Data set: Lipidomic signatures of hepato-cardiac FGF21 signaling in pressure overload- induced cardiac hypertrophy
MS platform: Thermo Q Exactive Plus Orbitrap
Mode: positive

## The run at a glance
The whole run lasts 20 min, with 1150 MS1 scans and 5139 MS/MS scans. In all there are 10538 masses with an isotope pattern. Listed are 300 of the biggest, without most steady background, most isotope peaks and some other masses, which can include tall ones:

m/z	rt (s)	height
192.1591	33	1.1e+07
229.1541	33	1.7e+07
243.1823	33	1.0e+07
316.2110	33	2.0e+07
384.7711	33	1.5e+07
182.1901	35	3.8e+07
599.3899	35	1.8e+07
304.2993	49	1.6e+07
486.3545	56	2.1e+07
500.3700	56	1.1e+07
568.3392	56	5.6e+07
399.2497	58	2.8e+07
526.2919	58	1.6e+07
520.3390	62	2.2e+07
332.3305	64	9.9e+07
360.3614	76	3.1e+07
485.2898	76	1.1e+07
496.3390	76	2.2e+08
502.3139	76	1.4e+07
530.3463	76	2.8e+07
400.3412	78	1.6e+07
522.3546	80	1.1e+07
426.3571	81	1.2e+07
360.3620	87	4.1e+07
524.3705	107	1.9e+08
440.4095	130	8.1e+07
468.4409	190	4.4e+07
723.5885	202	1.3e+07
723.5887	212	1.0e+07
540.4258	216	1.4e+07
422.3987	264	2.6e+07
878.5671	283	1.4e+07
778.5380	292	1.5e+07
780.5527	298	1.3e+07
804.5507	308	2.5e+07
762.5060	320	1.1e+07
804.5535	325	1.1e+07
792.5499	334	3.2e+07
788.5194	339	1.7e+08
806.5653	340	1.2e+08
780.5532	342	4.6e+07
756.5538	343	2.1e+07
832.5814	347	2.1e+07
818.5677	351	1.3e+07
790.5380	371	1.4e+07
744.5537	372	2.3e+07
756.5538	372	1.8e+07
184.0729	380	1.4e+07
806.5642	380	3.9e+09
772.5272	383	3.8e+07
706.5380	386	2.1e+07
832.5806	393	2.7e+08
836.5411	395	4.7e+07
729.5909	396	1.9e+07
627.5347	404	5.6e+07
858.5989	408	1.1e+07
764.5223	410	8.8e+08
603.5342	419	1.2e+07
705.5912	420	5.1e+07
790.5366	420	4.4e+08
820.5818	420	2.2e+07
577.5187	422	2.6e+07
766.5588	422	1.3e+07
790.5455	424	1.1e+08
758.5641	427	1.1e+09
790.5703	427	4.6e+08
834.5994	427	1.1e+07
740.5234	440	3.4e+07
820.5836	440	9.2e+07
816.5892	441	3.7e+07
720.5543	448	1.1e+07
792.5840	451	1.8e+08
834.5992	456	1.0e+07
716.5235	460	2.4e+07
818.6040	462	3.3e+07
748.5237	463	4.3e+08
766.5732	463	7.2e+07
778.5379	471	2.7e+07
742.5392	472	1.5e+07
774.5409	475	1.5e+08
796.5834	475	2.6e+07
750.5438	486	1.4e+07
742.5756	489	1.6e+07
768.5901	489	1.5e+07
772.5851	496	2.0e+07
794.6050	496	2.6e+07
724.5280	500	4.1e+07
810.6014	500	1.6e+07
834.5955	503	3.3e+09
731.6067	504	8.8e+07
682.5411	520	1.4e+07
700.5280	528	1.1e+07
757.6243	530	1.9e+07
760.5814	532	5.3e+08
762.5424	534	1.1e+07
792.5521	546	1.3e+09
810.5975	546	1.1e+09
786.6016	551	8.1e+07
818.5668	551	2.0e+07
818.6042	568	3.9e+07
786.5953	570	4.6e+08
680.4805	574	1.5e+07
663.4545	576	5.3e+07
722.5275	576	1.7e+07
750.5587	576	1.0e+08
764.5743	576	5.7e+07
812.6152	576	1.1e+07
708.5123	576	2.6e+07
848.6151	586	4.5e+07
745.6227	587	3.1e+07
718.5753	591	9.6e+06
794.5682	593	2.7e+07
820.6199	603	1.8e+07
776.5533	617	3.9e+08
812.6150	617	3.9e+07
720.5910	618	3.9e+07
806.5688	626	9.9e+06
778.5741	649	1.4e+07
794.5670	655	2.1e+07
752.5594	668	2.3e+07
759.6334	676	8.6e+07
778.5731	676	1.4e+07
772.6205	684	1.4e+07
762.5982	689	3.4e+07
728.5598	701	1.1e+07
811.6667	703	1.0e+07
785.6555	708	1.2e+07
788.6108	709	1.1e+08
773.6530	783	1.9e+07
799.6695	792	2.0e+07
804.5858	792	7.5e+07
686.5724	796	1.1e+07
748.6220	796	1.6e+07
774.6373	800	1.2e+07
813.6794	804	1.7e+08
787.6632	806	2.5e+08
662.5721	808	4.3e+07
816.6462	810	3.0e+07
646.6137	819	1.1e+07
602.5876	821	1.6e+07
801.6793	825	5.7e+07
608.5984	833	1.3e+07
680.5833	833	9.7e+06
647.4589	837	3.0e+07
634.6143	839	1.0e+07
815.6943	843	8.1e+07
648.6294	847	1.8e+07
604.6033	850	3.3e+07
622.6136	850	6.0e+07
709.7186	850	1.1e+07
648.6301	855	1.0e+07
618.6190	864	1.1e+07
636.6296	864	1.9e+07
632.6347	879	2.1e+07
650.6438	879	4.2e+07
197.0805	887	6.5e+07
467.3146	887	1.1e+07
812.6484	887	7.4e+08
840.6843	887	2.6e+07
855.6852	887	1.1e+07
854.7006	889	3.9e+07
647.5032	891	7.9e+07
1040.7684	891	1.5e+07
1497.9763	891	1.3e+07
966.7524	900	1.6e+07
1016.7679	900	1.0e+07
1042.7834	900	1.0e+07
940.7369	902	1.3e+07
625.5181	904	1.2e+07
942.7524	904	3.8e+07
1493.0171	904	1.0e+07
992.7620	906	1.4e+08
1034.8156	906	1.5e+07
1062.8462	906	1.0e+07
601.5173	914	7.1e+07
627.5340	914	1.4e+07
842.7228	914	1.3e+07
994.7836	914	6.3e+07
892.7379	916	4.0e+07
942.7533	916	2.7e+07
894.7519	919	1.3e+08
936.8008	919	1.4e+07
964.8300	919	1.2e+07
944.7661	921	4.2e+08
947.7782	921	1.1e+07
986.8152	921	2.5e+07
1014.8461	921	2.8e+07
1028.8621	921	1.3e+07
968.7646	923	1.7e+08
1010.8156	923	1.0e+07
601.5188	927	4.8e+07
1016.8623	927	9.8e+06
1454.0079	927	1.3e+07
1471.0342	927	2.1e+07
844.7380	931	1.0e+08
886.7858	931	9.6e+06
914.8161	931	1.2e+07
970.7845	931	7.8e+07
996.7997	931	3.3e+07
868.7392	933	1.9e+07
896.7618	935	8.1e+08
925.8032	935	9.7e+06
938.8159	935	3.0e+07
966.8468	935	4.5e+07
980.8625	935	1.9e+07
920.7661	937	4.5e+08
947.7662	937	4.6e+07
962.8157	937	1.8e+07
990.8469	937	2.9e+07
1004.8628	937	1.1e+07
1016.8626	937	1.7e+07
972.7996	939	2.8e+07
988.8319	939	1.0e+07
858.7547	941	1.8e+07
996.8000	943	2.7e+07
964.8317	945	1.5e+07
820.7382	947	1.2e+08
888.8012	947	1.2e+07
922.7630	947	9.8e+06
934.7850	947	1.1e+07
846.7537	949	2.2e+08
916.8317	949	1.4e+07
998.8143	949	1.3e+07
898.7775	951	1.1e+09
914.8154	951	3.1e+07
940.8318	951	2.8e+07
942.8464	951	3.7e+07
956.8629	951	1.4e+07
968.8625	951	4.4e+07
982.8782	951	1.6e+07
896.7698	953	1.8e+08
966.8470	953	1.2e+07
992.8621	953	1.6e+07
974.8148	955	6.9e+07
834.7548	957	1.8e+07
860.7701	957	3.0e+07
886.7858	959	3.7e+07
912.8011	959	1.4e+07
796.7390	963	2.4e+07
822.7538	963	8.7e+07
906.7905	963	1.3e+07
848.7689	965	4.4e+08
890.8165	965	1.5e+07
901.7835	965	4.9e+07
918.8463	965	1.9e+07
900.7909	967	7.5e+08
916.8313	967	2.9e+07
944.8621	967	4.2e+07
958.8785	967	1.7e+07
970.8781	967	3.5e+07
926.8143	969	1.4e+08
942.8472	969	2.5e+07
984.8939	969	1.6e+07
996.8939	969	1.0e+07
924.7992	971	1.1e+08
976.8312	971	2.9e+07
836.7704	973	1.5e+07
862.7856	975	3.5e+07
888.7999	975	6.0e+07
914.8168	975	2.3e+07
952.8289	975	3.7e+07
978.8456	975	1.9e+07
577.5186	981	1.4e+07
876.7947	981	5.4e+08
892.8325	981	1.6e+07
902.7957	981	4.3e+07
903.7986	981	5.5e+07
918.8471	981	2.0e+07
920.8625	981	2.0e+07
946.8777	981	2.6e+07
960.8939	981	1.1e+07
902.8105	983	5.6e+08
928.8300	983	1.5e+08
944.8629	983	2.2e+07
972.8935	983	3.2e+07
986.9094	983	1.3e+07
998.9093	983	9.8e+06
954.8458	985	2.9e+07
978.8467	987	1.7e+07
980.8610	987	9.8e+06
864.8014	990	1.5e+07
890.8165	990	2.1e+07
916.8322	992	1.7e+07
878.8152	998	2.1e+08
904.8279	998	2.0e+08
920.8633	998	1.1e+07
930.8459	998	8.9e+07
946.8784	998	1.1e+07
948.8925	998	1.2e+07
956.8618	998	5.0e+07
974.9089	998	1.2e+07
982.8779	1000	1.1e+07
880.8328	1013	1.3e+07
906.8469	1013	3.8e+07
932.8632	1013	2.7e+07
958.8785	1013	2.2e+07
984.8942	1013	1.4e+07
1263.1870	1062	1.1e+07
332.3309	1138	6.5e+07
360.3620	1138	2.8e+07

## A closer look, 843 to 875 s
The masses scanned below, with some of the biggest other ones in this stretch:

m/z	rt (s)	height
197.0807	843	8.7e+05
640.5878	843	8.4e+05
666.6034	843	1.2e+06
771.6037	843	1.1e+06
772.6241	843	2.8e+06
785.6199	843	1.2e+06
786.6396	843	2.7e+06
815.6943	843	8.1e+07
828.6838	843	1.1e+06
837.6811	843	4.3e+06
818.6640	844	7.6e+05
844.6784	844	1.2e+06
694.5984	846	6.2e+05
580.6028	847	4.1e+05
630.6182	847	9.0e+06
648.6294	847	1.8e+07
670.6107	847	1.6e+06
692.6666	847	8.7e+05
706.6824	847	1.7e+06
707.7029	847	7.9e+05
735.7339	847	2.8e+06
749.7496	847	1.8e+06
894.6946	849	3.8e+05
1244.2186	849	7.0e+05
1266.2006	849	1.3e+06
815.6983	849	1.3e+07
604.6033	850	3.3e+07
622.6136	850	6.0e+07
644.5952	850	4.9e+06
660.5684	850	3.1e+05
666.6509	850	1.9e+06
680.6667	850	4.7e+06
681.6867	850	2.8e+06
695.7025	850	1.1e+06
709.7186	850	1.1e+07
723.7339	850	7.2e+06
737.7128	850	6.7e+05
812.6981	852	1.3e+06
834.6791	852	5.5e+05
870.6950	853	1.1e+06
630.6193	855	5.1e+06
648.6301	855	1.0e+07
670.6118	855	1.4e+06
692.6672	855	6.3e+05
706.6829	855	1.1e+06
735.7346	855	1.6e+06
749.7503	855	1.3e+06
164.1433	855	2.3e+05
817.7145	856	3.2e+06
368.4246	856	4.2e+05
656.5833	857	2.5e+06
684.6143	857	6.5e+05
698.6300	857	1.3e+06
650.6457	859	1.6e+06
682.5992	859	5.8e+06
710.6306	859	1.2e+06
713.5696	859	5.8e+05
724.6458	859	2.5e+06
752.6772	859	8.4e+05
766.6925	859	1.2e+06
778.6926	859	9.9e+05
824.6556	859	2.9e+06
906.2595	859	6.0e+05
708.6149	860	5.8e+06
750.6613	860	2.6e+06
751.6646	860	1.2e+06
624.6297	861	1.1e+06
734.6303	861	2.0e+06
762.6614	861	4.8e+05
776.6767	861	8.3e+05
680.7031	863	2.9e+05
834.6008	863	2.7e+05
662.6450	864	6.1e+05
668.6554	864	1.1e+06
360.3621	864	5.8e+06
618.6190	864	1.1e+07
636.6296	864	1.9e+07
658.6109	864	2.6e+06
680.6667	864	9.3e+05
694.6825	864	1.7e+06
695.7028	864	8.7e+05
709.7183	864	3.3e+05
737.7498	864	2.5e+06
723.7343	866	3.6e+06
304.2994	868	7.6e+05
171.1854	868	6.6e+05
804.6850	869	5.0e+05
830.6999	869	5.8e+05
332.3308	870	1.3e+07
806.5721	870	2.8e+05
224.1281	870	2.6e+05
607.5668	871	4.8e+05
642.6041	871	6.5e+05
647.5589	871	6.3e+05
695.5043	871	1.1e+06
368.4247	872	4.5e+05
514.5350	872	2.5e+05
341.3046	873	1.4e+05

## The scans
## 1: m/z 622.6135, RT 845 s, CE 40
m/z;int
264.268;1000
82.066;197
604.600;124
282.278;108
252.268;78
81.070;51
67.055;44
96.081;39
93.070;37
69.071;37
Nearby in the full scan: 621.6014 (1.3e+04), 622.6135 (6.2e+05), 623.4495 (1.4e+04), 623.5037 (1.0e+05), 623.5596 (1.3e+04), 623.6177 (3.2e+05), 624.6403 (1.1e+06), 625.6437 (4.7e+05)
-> ceramide; Cer 18:1;O2/22:0; C40H79NO3; [M+H]+.
Assigned peaks:
  264.268: C18H34N+
  82.066: C5H8N+
  81.070: C6H9+
  67.055: C5H7+

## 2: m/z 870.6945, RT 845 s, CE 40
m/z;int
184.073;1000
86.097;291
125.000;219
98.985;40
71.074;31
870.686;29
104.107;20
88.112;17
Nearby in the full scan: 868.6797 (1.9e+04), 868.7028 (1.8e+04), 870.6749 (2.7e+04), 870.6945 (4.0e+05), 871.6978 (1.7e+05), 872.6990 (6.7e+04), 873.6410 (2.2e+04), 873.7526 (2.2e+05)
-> PC 42:2, C50H96NO8P, [M+H]+; phosphatidylcholine by its class-specific fragments.
Assigned peaks:
  184.073: C5H15NO4P+
  125.000: C2H6O4P+
  98.985: H4O4P+
  86.097: C5H12N+

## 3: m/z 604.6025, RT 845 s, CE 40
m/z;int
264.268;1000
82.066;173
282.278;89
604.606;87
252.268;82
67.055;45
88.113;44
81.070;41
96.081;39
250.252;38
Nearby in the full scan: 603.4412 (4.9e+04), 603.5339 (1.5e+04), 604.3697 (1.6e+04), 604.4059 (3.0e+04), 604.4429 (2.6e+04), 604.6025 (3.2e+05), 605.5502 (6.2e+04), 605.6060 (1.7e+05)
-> Comes out with scan 1, and the two masses fit one molecule, C40H79NO3, as [M+H]+ there and [M+H-H2O]+ here. That would make the ion C40H78NO2+.
Assigned peaks:
  604.606: precursor
  282.278: C18H36NO+
  264.268: C18H34N+
  252.268: C17H34N+
  88.113: C5H14N+
  82.066: C5H8N+
  81.070: C6H9+
  67.055: C5H7+

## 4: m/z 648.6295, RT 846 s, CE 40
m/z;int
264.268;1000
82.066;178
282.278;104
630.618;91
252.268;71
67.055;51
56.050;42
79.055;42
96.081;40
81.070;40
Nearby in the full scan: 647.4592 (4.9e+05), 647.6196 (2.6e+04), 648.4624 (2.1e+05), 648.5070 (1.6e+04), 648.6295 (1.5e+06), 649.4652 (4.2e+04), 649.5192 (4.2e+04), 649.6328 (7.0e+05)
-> ceramide; Cer 18:1;O2/24:1; C42H81NO3; [M+H]+.
Assigned peaks:
  630.618: C42H80NO2+ (loss of H2O)
  282.278: C18H36NO+
  264.268: C18H34N+
  252.268: C17H34N+
  96.081: C6H10N+
  82.066: C5H8N+
  79.055: C6H7+
  67.055: C5H7+
  56.050: C3H6N+

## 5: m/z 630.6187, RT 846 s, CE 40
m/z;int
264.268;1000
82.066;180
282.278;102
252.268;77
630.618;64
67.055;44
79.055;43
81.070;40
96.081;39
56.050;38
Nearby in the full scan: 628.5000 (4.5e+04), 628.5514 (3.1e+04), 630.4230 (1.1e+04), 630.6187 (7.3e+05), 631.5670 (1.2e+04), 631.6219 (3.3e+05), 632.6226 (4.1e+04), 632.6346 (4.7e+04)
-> Elutes with scan 4, and the two masses fit one molecule, C42H81NO3, as [M+H]+ there and [M+H-H2O]+ here. That would make the ion C42H80NO2+.
Assigned peaks:
  630.618: precursor
  282.278: C18H36NO+
  264.268: C18H34N+
  252.268: C17H34N+
  82.066: C5H8N+
  79.055: C6H7+
  67.055: C5H7+

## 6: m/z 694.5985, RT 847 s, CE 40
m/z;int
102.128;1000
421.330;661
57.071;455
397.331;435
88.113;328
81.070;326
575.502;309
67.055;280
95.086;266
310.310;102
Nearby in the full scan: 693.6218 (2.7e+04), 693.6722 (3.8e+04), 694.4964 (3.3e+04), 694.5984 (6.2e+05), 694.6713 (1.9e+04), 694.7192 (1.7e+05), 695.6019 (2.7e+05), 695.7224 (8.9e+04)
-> Ion formula C42H80NO6+; adduct and structure open. A better scan would help confirm this. (p = 0.97).
Assigned peaks:
  575.502: C37H67O4+ (loss of C5H13NO2)
  421.330: C26H45O4+
  397.331: C24H45O4+
  310.310: C20H40NO+
  95.086: C7H11+
  81.070: C6H9+
  67.055: C5H7+
  57.071: C4H9+

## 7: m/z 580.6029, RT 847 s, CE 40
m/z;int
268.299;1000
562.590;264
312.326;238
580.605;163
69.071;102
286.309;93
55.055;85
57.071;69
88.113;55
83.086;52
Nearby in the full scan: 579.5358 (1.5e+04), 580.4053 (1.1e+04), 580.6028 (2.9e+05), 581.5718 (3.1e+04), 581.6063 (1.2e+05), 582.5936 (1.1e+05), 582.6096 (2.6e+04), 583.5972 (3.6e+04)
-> Likely formula C38H77NO2 ([M+H]+, ion C38H78NO2+). (p = 0.90).
Ranked candidates for C38H77NO2 [M+H]+:
  N-[(2S,3R)-3-hydroxyoctadecan-2-yl]icosanamide, CCCCCCCCCCCCCCCCCCCC(=O)NC(C)C(O)CCCCCCCCCCCCCCC (28%)
  N-(1-hydroxyoctadecan-2-yl)icosanamide, CCCCCCCCCCCCCCCCCCCC(=O)NC(CO)CCCCCCCCCCCCCCCC (7%)
  none of these (65%)
Assigned peaks:
  580.605: precursor
  312.326: C20H42NO+
  268.299: C18H38N+
  88.113: C5H14N+
  83.086: C6H11+
  69.071: C5H9+
  57.071: C4H9+
  55.055: C4H7+

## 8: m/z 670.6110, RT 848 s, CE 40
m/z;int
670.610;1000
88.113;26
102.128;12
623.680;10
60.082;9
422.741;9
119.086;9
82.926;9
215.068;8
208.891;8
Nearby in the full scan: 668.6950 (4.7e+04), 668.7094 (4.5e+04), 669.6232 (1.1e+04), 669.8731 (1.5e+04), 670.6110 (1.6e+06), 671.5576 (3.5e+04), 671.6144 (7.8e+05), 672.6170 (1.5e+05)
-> Appears at about the same time as scan 4, and together they fit one molecule, C42H81NO3, as [M+H]+ there and [M+Na]+ here. [M+Na]+ of Cer 42:2;O2, C42H81NO3. This ion alone may not settle the call. (p = 0.92).
Assigned peaks:
  670.610: precursor
  119.086: C9H11+
  102.128: C6H16N+
  88.113: C5H14N+
  60.082: C3H10N+

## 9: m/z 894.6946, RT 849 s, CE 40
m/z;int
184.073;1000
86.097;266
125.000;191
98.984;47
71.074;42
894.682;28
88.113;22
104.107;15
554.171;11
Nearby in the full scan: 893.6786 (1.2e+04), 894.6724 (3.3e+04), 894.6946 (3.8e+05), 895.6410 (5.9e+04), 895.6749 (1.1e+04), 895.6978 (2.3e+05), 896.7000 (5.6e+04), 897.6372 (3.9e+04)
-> Level 3: PC 44:4 | C52H96NO8P | [M+H]+.
Assigned peaks:
  184.073: C5H15NO4P+
  125.000: C2H6O4P+
  98.984: H4O4P+
  86.097: C5H12N+

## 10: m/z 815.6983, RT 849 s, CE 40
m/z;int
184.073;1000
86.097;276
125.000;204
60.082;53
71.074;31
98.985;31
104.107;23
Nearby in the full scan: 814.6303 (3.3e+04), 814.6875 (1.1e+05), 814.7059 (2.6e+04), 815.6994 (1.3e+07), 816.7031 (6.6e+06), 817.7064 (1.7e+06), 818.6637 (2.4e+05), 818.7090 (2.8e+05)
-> Lipid: SM 42:1;O2 (C47H95N2O6P, [M+H]+).
Assigned peaks:
  184.073: C5H15NO4P+
  125.000: C2H6O4P+
  86.097: C5H12N+
  60.082: C3H10N+

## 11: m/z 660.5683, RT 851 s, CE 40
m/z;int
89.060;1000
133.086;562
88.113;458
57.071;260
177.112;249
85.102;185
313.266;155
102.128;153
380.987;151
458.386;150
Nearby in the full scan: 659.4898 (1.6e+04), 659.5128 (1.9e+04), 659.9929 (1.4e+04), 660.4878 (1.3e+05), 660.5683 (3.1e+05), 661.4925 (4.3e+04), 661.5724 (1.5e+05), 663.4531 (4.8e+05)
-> Appears at about the same time as scan 1, and together they fit one molecule, C40H79NO3, as [M+H]+ there and [M+K]+ here. A weak lead: Cer 40:1;O2, C40H79NO3, [M+K]+. This ion alone may not settle the call. (p = 0.50).
Assigned peaks:
  102.128: C6H16N+
  88.113: C5H14N+
  85.102: C6H13+
  57.071: C4H9+

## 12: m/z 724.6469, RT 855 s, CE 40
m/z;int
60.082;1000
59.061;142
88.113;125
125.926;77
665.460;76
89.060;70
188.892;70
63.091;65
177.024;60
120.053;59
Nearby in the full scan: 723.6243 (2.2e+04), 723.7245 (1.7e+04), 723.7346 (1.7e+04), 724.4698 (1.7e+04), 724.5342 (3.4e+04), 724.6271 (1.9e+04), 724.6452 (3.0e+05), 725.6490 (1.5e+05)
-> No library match. Formula: undetermined. By mass alone: 89.060 C4H9O2+, 88.113 C5H14N+, 60.082 C3H10N+, 59.061 C2H7N2+.

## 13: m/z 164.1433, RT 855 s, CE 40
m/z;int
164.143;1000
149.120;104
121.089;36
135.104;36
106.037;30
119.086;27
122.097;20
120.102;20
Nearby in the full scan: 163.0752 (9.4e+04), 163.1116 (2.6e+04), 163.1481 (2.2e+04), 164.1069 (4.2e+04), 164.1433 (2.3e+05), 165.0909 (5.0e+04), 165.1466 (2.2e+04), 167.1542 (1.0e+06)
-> Likely formula C11H17N ([M+H]+, ion C11H18N+). (p = 0.92).
Assigned peaks:
  164.143: precursor
  149.120: C10H15N+•
  135.104: C9H13N+•
  122.097: C8H12N+ (loss of C3H6)
  121.089: C8H11N+•
  119.086: C9H11+ (loss of C2H7N)

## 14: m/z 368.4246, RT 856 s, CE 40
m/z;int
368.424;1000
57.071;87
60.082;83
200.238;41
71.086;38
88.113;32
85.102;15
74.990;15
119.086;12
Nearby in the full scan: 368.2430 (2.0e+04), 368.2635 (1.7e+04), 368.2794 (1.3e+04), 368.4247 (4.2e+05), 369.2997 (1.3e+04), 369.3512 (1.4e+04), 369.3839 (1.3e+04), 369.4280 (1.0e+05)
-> Ion formula C25H54N+; adduct and structure open. (p = 0.96).
Assigned peaks:
  368.424: precursor
  200.238: C13H30N+ (loss of C12H24)
  88.113: C5H14N+
  85.102: C6H13+
  71.086: C5H11+
  60.082: C3H10N+
  57.071: C4H9+

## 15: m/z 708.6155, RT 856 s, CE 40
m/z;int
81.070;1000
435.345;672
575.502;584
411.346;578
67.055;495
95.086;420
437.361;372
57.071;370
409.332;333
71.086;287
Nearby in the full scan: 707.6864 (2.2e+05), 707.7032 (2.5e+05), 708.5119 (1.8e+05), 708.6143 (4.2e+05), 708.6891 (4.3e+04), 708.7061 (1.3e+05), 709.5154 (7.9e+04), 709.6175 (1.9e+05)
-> Best ion formula, uncertain: C43H82NO6+. (p = 0.78).
Assigned peaks:
  409.332: C25H45O4+
  95.086: C7H11+
  81.070: C6H9+
  71.086: C5H11+
  67.055: C5H7+
  57.071: C4H9+

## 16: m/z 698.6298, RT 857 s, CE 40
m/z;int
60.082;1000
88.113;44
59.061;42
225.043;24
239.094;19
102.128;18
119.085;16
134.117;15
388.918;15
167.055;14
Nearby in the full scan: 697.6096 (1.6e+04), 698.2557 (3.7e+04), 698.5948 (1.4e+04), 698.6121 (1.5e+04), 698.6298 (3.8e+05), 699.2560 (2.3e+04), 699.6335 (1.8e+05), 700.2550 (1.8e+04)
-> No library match. Formula candidates: C42H84NO6+, score 0.82. By mass alone: 60.082 C3H10N+.

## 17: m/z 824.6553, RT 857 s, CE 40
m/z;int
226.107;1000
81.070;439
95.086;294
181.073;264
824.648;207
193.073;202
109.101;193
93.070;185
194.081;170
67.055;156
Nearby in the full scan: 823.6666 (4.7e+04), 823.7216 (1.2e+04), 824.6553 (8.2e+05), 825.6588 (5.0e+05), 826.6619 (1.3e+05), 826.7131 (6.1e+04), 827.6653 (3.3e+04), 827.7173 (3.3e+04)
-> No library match. Formula: undetermined. By mass alone: 109.101 C8H13+, 95.086 C7H11+, 93.070 C7H9+, 81.070 C6H9+, 67.055 C5H7+.

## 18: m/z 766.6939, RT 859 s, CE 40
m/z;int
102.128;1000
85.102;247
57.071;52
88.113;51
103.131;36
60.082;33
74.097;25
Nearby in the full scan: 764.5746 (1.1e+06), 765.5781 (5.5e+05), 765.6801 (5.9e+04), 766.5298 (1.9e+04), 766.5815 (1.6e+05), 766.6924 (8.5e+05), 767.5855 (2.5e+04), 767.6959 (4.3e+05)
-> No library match. Formula: undetermined. By mass alone: 102.128 C6H16N+, 88.113 C5H14N+, 85.102 C6H13+, 57.071 C4H9+.

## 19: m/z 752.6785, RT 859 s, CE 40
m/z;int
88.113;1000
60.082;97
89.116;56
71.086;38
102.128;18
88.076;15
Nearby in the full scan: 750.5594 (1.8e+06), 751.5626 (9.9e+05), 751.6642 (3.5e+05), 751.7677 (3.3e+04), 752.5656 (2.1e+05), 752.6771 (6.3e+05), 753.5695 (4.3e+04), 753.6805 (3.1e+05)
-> Best ion formula, uncertain: C46H90NO6+. (p = 0.79)

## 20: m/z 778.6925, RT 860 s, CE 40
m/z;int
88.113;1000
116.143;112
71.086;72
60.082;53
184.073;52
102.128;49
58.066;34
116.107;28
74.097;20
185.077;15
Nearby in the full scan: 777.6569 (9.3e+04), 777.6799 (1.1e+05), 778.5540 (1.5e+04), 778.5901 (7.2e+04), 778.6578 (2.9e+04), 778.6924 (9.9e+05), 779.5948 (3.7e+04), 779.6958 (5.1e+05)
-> Best ion formula, uncertain: C48H92NO6+. A better scan would help confirm this. (p = 0.76).
Assigned peaks:
  116.143: C7H18N+
  102.128: C6H16N+
  88.113: C5H14N+
  71.086: C5H11+
  60.082: C3H10N+

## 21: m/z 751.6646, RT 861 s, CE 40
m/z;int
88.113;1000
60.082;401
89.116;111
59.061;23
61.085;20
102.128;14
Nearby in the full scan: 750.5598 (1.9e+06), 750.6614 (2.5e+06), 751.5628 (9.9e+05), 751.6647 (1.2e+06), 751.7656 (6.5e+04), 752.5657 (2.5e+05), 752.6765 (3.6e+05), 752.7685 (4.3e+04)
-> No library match. Formula: undetermined. By mass alone: 88.113 C5H14N+, 60.082 C3H10N+.

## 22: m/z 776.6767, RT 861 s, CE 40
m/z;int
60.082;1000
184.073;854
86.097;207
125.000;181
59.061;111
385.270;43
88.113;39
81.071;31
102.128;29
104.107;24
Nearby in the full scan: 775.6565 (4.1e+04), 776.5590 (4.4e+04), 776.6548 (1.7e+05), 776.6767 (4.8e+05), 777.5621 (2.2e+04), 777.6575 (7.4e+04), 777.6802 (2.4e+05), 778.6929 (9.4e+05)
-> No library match. Formula: undetermined. By mass alone: 86.097 C5H12N+, 60.082 C3H10N+, 59.061 C2H7N2+.

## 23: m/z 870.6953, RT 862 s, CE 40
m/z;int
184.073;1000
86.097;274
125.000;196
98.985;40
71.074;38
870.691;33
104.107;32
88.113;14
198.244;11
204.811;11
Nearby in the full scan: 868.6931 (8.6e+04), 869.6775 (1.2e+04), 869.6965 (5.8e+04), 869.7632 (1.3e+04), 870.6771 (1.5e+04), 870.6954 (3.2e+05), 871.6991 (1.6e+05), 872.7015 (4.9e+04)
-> Fragments are those of a phosphatidylcholine. Mass fits PC 42:2, C50H96NO8P, as [M+H]+.
Assigned peaks:
  870.691: precursor
  184.073: C5H15NO4P+
  125.000: C2H6O4P+
  86.097: C5H12N+

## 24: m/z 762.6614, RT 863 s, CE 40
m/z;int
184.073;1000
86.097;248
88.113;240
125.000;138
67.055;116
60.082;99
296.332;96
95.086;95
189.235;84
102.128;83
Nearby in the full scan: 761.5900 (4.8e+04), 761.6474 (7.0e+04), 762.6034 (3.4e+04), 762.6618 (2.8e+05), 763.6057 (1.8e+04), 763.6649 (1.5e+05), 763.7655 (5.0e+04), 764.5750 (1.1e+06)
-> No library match. Formula: undetermined. By mass alone: 102.128 C6H16N+, 95.086 C7H11+, 88.113 C5H14N+, 86.097 C5H12N+, 67.055 C5H7+, 60.082 C3H10N+.

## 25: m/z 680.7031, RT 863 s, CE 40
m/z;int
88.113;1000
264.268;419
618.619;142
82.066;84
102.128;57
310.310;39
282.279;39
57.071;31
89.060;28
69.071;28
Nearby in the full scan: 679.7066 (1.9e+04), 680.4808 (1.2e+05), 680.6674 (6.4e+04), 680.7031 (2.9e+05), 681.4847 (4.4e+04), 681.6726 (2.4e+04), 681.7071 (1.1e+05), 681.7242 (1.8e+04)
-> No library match. Formula candidates: C48H90N+, score 0.30. By mass alone: 102.128 C6H16N+, 88.113 C5H14N+, 82.066 C5H8N+.

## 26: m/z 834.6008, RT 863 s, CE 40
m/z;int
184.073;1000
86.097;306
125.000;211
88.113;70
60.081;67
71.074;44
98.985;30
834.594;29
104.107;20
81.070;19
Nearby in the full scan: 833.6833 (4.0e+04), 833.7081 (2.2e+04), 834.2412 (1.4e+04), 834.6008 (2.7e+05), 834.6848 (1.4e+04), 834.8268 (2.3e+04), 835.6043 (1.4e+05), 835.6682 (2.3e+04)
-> Fragments are those of a phosphatidylcholine. Mass fits PC 40:6, C48H84NO8P, as [M+H]+.
Assigned peaks:
  834.594: precursor
  184.073: C5H15NO4P+
  125.000: C2H6O4P+
  88.113: C5H14N+
  86.097: C5H12N+
  60.081: C3H10N+

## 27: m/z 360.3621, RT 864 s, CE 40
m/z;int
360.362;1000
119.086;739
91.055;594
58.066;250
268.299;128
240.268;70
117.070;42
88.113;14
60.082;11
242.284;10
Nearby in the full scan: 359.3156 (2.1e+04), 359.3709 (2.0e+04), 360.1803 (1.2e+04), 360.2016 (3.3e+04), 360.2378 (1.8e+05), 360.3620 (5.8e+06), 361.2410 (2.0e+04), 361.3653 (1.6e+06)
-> Likely formula C25H46N ([M]+, ion C25H46N+). (p = 0.97).
Ranked candidates for C25H46N [M]+:
  (4-ethylphenyl)methyl-dimethyl-tetradecylazanium, CCCCCCCCCCCCCC[N+](C)(C)Cc1ccc(CC)cc1 (49%)
  Cetalkonium, CCCCCCCCCCCCCCCC[N+](C)(C)Cc1ccccc1 (13%)
  none of these (38%)
Assigned peaks:
  360.362: precursor
  268.299: C18H38N+ (loss of C7H8)
  240.268: C16H34N+ (loss of C9H12)
  119.086: C9H11+
  117.070: C9H9+
  91.055: C7H7+
  58.066: C3H8N+

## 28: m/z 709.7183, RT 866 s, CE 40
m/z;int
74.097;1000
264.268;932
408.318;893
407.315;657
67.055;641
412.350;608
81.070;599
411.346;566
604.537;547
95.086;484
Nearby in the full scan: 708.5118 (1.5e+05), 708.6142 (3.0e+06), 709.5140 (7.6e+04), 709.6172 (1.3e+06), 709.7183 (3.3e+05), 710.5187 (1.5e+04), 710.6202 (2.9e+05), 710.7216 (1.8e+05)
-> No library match. Formula: undetermined. By mass alone: 95.086 C7H11+, 81.070 C6H9+, 74.097 C4H12N+, 67.055 C5H7+. The spectrum may be mixed.

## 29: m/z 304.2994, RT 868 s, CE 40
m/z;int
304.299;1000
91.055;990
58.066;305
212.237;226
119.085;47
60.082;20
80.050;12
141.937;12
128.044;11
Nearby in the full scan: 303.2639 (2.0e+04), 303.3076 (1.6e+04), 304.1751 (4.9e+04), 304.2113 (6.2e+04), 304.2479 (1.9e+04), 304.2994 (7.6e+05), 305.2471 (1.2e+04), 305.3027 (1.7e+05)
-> [M]+ of C21H38N: Benzododecinium, CCCCCCCCCCCC[N+](C)(C)Cc1ccccc1, or an isomer much like it. (p = 0.97). Likely class: Benzene and substituted derivatives.
Assigned peaks:
  304.299: precursor
  212.237: C14H30N+ (loss of C7H8)
  119.085: C9H11+ (loss of C12H27N)
  91.055: C7H7+
  58.066: C3H8N+

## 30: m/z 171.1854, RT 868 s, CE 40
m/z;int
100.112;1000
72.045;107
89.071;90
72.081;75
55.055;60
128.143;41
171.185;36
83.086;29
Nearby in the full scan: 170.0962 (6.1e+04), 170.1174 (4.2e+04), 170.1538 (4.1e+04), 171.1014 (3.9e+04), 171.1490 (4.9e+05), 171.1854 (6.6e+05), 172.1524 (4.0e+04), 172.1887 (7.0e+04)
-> Likely formula C10H22N2 ([M+H]+, ion C10H23N2+). (p = 0.89).
Assigned peaks:
  171.185: precursor
  128.143: C8H18N+ (loss of C2H5N)
  100.112: C6H14N+ (loss of C4H9N)
  72.081: C4H10N+ (loss of C6H13N)
  55.055: C4H7+ (loss of C6H16N2)

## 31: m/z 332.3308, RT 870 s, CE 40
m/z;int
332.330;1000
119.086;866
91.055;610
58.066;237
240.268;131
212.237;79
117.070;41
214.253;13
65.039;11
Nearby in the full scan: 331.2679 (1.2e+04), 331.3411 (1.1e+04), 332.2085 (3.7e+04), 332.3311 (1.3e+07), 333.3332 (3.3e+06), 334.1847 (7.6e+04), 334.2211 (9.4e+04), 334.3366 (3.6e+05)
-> Best ion formula, uncertain: C23H42N+. (p = 0.79).
Ranked candidates for C23H42N [M]+:
  dodecyl-[(4-ethylphenyl)methyl]-dimethylazanium, CCCCCCCCCCCC[N+](C)(C)Cc1ccc(CC)cc1 (27%)
  Benzyl-dimethyl-tetradecylammonium, CCCCCCCCCCCCCC[N+](C)(C)Cc1ccccc1 (8%)
  dodecyl-dimethyl-(1-phenylpropan-2-yl)azanium, CCCCCCCCCCCC[N+](C)(C)C(C)Cc1ccccc1 (6%)
  none of these (59%)
Assigned peaks:
  332.330: precursor
  240.268: C16H34N+ (loss of C7H8)
  212.237: C14H30N+ (loss of C9H12)
  119.086: C9H11+
  117.070: C9H9+
  91.055: C7H7+
  58.066: C3H8N+

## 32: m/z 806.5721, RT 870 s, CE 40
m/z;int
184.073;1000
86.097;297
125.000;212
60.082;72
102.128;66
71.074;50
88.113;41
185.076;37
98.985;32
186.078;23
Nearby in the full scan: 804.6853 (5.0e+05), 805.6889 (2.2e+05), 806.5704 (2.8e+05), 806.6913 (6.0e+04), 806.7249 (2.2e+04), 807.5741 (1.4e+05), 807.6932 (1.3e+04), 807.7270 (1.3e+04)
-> Fragments are those of a phosphatidylcholine. Mass fits PC 38:6, C46H80NO8P, as [M+H]+.
Assigned peaks:
  184.073: C5H15NO4P+
  125.000: C2H6O4P+
  102.128: C6H16N+
  88.113: C5H14N+
  86.097: C5H12N+
  60.082: C3H10N+

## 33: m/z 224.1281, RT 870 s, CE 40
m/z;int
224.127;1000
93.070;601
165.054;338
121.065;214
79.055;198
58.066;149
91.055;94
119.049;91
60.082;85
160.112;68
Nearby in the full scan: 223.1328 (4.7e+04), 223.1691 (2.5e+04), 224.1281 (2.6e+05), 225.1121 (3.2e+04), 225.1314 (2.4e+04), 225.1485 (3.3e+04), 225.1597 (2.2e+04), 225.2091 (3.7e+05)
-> Ion formula C12H18NO3+; adduct and structure open. (p = 1.00).
Ranked candidates for C12H18NO3 [M]+:
  tyrosine betaine, C[N+](C)(C)C(Cc1ccc(O)cc1)C(=O)O (10%)
  C[N+](C)(C)CC(OC(=O)O)c1ccccc1 (in silico) (5%)
  none of these (85%)
Assigned peaks:
  224.127: precursor
  165.054: C9H9O3+ (loss of C3H9N)
  160.112: C11H14N+ (loss of CH2O2 + H2O)
  121.065: C8H9O+ (loss of C4H9NO2)
  119.049: C8H7O+ (loss of C4H11NO2)
  93.070: C7H9+ (loss of C5H9NO3)
  91.055: C7H7+ (loss of C5H11NO3)
  79.055: C6H7+ (loss of C6H11NO3)
  60.082: C3H10N+ (loss of C9H8O3)
  58.066: C3H8N+ (loss of C9H10O3)

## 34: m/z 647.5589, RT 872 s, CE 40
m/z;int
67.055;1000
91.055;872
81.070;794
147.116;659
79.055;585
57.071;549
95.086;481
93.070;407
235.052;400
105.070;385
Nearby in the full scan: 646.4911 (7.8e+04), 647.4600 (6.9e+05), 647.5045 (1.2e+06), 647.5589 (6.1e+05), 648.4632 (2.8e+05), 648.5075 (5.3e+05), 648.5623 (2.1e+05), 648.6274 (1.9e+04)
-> Best ion formula, uncertain: C39H76NaO5+. The spectrum may be mixed.
Assigned peaks:
  147.116: C11H15+
  105.070: C8H9+
  95.086: C7H11+
  93.070: C7H9+
  91.055: C7H7+
  81.070: C6H9+
  79.055: C6H7+
  67.055: C5H7+
  57.071: C4H9+

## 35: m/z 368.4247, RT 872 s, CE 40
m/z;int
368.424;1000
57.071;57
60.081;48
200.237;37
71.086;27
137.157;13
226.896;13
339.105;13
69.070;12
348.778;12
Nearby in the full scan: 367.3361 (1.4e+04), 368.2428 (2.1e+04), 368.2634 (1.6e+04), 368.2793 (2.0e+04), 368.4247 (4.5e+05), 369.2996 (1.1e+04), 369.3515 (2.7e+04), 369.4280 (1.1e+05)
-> Ion formula C25H54N+; adduct and structure open. (p = 1.00).
Assigned peaks:
  368.424: precursor
  200.237: C13H30N+ (loss of C12H24)
  71.086: C5H11+
  69.070: C5H9+
  60.081: C3H10N+
  57.071: C4H9+

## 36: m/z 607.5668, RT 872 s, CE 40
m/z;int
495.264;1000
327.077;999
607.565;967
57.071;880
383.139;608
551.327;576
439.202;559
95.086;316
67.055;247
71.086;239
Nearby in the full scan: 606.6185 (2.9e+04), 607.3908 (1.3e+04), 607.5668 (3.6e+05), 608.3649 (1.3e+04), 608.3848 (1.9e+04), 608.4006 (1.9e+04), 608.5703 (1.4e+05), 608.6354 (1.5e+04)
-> Ion formula C39H75O4+; adduct and structure open. A better scan would help confirm this.

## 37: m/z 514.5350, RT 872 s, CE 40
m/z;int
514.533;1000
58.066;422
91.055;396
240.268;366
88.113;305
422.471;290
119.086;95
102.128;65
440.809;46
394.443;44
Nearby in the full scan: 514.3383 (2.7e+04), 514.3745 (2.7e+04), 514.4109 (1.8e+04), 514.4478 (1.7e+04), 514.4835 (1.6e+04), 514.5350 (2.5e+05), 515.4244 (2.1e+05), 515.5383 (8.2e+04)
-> Likely formula C36H68N ([M]+, ion C36H68N+). (p = 0.94).
Assigned peaks:
  514.533: precursor
  422.471: C29H60N+ (loss of C7H8)
  394.443: C27H56N+ (loss of C9H12)
  240.268: C16H34N+
  119.086: C9H11+
  102.128: C6H16N+
  91.055: C7H7+
  88.113: C5H14N+
  58.066: C3H8N+

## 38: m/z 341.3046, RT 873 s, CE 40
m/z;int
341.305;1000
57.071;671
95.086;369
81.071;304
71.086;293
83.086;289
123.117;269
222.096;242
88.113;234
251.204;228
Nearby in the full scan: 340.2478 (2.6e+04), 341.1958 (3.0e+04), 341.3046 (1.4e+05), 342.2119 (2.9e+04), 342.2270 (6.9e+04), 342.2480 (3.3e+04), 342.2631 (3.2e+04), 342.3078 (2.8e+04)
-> Ion formula C21H41O3+; adduct and structure open. Possibly formed in the source. (p = 0.94).
Assigned peaks:
  341.305: precursor
  123.117: C9H15+
  95.086: C7H11+
  83.086: C6H11+
  81.071: C6H9+
  71.086: C5H11+
  57.071: C4H9+

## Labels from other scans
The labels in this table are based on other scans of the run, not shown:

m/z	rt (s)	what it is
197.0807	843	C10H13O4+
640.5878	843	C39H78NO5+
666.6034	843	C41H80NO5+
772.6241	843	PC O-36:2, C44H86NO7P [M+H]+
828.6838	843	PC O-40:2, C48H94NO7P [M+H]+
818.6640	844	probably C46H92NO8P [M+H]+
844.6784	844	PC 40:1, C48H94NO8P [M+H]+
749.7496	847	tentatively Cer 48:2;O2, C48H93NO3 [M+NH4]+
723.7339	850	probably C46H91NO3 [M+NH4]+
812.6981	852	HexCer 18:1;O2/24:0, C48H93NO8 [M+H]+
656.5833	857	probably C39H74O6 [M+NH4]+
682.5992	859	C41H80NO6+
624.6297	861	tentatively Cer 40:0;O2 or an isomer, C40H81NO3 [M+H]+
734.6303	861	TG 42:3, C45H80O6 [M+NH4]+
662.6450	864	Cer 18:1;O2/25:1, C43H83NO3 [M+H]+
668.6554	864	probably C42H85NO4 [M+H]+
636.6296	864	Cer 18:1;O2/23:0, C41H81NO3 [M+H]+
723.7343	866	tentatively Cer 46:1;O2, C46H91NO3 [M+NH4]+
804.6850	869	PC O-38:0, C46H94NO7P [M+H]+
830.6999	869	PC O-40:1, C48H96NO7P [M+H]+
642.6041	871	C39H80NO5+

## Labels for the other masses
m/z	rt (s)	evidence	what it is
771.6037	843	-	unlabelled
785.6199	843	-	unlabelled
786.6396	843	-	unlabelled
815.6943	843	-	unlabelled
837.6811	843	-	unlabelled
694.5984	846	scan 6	probably C42H80NO6+
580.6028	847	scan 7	probably C38H77NO2 [M+H]+
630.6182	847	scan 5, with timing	probably [M+H-H2O]+ of the molecule that gives 648.6294 (Cer 18:1;O2/24:1)
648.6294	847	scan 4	Cer 18:1;O2/24:1, C42H81NO3 [M+H]+
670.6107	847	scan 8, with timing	probably [M+Na]+ of the molecule that gives 648.6294 (Cer 18:1;O2/24:1)
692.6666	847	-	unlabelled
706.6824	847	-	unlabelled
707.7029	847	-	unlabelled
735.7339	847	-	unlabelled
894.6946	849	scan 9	PC 44:4, C52H96NO8P [M+H]+
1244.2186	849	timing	probably [2M+H]+ of the molecule that gives 622.6136 (Cer 18:1;O2/22:0)
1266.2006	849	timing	probably [2M+Na]+ of the molecule that gives 622.6136 (Cer 18:1;O2/22:0)
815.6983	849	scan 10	SM 42:1;O2, C47H95N2O6P [M+H]+
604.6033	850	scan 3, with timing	probably [M+H-H2O]+ of the molecule that gives 622.6136 (Cer 18:1;O2/22:0)
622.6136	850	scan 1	Cer 18:1;O2/22:0, C40H79NO3 [M+H]+
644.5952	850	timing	probably [M+Na]+ of the molecule that gives 622.6136 (Cer 18:1;O2/22:0)
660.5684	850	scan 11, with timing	probably [M+K]+ of the molecule that gives 622.6136 (Cer 18:1;O2/22:0)
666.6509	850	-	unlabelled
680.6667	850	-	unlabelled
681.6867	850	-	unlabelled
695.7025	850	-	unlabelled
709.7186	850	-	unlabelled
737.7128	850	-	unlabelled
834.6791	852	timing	probably [M+Na]+ of the molecule that gives 812.6981 (HexCer 18:1;O2/24:0)
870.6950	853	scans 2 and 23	PC 42:2, C50H96NO8P [M+H]+
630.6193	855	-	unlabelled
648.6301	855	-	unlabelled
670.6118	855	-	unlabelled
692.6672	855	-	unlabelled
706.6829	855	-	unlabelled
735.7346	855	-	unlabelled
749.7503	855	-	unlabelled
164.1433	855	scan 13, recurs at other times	probably C11H17N [M+H]+ (perhaps background, or a peak's tail)
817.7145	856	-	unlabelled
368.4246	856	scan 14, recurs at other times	C25H54N+ (perhaps background, or a peak's tail)
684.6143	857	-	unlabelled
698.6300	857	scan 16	unlabelled
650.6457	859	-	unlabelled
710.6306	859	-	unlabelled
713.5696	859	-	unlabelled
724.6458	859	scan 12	unlabelled
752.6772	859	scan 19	tentatively C46H90NO6+
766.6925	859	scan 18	unlabelled
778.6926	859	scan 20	tentatively C48H92NO6+
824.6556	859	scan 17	unlabelled
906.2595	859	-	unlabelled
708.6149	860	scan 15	tentatively C43H82NO6+
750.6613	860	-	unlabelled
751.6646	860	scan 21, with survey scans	probably an isotope peak of 750.6613
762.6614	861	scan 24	unlabelled
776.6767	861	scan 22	unlabelled
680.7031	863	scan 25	unlabelled
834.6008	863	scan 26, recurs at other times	PC 40:6, C48H84NO8P [M+H]+ (perhaps background, or a peak's tail)
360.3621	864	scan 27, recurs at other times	probably C25H46N [M]+ (perhaps background, or a peak's tail)
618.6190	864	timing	probably [M+H-H2O]+ of the molecule that gives 636.6296 (Cer 18:1;O2/23:0)
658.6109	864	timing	probably [M+Na]+ of the molecule that gives 636.6296 (Cer 18:1;O2/23:0)
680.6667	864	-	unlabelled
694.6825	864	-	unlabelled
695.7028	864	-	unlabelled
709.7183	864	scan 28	unlabelled
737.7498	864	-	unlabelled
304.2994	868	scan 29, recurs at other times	Benzododecinium or an isomer, C21H38N [M]+, usually a lab contaminant (perhaps background, or a peak's tail)
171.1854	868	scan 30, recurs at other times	probably C10H22N2 [M+H]+ (perhaps background, or a peak's tail)
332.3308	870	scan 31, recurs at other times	tentatively C23H42N+ (perhaps background, or a peak's tail)
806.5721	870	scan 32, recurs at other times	PC 38:6, C46H80NO8P [M+H]+ (perhaps background, or a peak's tail)
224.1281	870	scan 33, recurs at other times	C12H18NO3+ (perhaps background, or a peak's tail)
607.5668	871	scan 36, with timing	probably [M+H-H2O]+ of the molecule that gives 642.6041 (C39H76O5)
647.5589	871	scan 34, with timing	probably [M+Na]+ of the molecule that gives 642.6041 (C39H76O5)
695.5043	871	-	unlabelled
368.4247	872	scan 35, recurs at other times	C25H54N+ (perhaps background, or a peak's tail)
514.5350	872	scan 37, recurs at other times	probably C36H68N [M]+ (perhaps background, or a peak's tail)
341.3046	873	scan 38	C21H41O3+

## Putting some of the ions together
- At 847 s, 3 masses probably come from one molecule, Cer 18:1;O2/24:1 (C42H81NO3): 648.6294 [M+H]+, 670.6107 [M+Na]+ and 630.6182 [M+H-H2O]+.
- At 850 s, 6 masses probably come from one molecule, Cer 18:1;O2/22:0 (C40H79NO3): 622.6136 [M+H]+, 644.5952 [M+Na]+, 660.5684 [M+K]+, 604.6033 [M+H-H2O]+, 1244.2186 [2M+H]+ and 1266.2006 [2M+Na]+.
- At 852 s, 2 masses probably come from one molecule, HexCer 18:1;O2/24:0 (C48H93NO8): 812.6981 [M+H]+ and 834.6791 [M+Na]+.
- At 864 s, 3 masses probably come from one molecule, Cer 18:1;O2/23:0 (C41H81NO3): 636.6296 [M+H]+, 658.6109 [M+Na]+ and 618.6190 [M+H-H2O]+.
- At 871 s, 3 masses probably come from one molecule, C39H76O5: 642.6041 [M+NH4]+, 647.5589 [M+Na]+ and 607.5668 [M+H-H2O]+.